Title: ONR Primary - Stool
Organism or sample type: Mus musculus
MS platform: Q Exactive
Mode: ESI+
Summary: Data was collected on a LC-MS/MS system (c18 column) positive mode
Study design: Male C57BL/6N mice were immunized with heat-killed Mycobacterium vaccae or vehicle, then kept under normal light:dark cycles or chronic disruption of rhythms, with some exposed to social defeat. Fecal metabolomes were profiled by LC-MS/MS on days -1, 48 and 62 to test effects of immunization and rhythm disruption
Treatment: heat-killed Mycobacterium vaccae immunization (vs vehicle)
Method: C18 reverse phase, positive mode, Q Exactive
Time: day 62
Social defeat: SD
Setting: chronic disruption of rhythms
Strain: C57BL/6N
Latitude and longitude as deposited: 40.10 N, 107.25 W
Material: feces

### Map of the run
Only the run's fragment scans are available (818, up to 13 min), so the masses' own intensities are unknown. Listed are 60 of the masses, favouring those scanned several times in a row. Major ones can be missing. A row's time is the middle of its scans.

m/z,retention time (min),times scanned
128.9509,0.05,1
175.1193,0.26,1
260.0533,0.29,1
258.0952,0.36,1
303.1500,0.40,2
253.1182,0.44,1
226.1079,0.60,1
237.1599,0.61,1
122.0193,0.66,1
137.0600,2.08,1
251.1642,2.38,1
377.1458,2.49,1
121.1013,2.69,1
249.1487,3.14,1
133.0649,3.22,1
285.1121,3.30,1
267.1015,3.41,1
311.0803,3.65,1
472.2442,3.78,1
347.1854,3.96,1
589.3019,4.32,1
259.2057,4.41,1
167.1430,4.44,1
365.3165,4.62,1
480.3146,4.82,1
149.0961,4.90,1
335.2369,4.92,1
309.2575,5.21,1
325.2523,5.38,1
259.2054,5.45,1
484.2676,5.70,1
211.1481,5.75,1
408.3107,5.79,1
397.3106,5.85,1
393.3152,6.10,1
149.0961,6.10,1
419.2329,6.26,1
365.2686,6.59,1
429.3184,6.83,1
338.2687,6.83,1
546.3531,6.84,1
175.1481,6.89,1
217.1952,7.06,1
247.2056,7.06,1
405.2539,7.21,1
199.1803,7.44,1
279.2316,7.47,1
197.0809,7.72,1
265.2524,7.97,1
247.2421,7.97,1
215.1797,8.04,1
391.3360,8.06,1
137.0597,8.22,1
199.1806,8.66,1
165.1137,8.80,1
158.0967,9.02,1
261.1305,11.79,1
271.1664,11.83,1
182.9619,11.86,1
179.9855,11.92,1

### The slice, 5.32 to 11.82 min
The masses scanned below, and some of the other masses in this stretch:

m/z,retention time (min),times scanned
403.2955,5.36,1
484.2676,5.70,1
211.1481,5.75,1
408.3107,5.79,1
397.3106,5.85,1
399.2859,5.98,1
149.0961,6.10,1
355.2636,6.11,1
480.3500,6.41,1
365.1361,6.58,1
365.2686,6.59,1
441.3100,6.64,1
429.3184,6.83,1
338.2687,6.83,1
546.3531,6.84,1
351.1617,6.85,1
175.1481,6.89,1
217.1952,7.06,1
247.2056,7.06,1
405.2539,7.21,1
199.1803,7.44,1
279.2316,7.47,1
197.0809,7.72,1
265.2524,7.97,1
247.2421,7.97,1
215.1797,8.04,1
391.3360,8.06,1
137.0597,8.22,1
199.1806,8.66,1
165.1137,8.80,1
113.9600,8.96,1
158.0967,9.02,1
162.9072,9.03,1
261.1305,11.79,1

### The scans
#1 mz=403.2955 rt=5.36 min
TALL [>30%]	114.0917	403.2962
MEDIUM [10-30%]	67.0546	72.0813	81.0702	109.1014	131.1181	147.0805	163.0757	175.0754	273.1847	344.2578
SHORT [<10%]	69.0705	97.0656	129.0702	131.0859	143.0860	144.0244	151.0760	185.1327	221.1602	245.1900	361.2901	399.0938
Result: Ion formula probably C24H39N2O3+. Confidence 0.60.
Peak assignments:
  67.0546 = C5H7+
  69.0705 = C5H9+
  72.0813 = C4H10N+
  81.0702 = C6H9+
  97.0656 = C6H9O+
  109.1014 = C8H13+
  114.0917 = C6H12NO+
  129.0702 = C10H9+
  131.0859 = C10H11+
  131.1181 = C6H15N2O+
  143.0860 = C11H11+
  147.0805 = C10H11O+
  151.0760 = C9H11O2+
  163.0757 = C10H11O2+
  175.0754 = C11H11O2+
  185.1327 = C14H17+
  245.1900 = C17H25O+ loss of C7H14N2O2
  273.1847 = C18H25O2+ loss of C6H14N2O
  344.2578 = C22H34NO2+ loss of C2H5NO
  403.2962 = C24H39N2O3+ (precursor)

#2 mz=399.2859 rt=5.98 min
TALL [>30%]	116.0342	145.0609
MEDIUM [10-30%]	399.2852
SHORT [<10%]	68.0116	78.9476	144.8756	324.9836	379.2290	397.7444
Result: Ion formula C21H39N2O5+; adduct and structure open. Confidence 0.90. Class: Carboxylic acids and derivatives. This scan alone may not settle the call.
Peak assignments:
  116.0342 = C4H6NO3+
  145.0609 = C5H9N2O3+
  399.2852 = C21H39N2O5+ (precursor)

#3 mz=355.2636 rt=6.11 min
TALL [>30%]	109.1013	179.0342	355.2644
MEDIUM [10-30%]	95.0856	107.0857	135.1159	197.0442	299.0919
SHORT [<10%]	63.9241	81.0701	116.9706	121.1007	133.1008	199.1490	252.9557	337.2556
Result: Ion formula C24H35O2+; adduct and structure open. This scan alone may not settle the call.

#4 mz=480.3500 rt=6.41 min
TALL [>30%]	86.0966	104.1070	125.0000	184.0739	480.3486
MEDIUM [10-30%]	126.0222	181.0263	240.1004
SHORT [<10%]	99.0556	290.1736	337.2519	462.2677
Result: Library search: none. Formula: undetermined. By mass alone: 104.1070 C5H14NO+, 86.0966 C5H12N+. Often a marker: 104.1070 (choline); isomers are possible.

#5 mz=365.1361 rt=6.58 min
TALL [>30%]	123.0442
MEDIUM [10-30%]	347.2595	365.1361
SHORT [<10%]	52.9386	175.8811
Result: Ion formula probably C20H22NaO5+. Confidence 0.51.
Peak assignments:
  123.0442 = C7H7O2+
  365.1361 = C20H22NaO5+ (precursor)

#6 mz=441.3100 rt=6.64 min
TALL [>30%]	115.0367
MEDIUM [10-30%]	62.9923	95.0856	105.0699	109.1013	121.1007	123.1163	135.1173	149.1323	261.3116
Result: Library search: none. Formula: undetermined. By mass alone: 149.1323 C11H17+, 135.1173 C10H15+, 123.1163 C9H15+, 121.1007 C9H13+, 109.1013 C8H13+, 105.0699 C8H9+, 95.0856 C7H11+.

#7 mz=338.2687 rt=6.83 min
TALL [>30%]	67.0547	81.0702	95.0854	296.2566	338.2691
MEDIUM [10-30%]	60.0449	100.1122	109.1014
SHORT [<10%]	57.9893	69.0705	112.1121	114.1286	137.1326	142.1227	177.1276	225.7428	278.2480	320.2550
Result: Ion formula C20H36NO3+; adduct and structure open. Confidence 0.99.
Peak assignments:
  60.0449 = C2H6NO+
  67.0547 = C5H7+
  69.0705 = C5H9+
  81.0702 = C6H9+
  95.0854 = C7H11+
  100.1122 = C6H14N+
  109.1014 = C8H13+
  112.1121 = C7H14N+
  114.1286 = C7H16N+
  137.1326 = C10H17+
  142.1227 = C8H16NO+ loss of C12H20O2
  177.1276 = C12H17O+ loss of C8H19NO2
  278.2480 = C18H32NO+ loss of C2H4O2
  338.2691 = C20H36NO3+ (precursor)

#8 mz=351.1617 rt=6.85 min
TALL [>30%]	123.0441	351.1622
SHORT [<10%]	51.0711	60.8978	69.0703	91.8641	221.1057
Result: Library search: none. Candidate ion formulas, none certain: C13H28N4O3PS+, score 0.12. By mass alone: 123.0441 C7H7O2+, 69.0703 C5H9+.

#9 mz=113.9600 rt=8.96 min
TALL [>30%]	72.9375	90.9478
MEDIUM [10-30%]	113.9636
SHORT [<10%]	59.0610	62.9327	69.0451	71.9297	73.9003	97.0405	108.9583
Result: Likely inorganic or metal-containing ion. Confidence 0.80.

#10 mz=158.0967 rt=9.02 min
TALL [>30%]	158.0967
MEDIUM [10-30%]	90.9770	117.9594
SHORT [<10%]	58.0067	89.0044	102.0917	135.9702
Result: Likely inorganic or metal-containing ion. This scan alone may not settle the call. Confidence 0.78.

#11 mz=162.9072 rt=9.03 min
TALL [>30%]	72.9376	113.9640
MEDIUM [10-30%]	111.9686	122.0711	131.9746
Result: Likely inorganic or metal-containing ion. Confidence 0.80.

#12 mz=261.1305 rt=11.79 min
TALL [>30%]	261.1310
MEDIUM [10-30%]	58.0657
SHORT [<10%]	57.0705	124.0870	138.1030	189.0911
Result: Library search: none. Candidate ion formulas, none certain: C8H17N6O4+, score 0.23. By mass alone: 124.0870 C6H10N3+, 58.0657 C3H8N+, 57.0705 C4H9+.

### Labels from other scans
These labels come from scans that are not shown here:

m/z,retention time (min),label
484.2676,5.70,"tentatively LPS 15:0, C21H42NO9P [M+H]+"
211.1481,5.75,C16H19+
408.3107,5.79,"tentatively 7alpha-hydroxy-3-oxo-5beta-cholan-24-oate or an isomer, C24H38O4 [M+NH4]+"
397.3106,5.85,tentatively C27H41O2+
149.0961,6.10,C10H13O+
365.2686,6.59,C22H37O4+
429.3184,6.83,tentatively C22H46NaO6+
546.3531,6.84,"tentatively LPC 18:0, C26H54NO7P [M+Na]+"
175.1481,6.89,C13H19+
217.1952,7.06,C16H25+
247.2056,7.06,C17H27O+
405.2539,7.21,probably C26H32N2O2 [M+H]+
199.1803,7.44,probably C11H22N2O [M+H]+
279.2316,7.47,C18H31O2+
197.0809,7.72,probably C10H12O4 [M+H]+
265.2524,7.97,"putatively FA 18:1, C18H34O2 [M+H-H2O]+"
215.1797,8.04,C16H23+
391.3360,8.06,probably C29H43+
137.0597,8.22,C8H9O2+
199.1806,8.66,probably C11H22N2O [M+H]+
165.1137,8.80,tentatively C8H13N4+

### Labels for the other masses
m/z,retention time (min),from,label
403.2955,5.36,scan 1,tentatively C24H39N2O3+
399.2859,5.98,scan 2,probably C21H39N2O5+
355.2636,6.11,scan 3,probably C24H35O2+
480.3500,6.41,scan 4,unknown
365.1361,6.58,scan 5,tentatively C20H22NaO5+
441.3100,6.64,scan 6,unknown
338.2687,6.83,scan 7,C20H36NO3+
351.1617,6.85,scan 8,unknown
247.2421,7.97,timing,probably [M+H-2H2O]+ of the molecule that gives 265.2524 (putatively FA 18:1)
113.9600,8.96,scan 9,probably an inorganic or metal-containing ion
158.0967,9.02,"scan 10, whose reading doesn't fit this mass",unknown
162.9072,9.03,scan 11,probably an inorganic or metal-containing ion
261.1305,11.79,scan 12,unknown

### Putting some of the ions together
- At 7.97 min, 2 masses probably come from one molecule, putatively FA 18:1 (C18H34O2): 265.2524 [M+H-H2O]+ and 247.2421 [M+H-2H2O]+.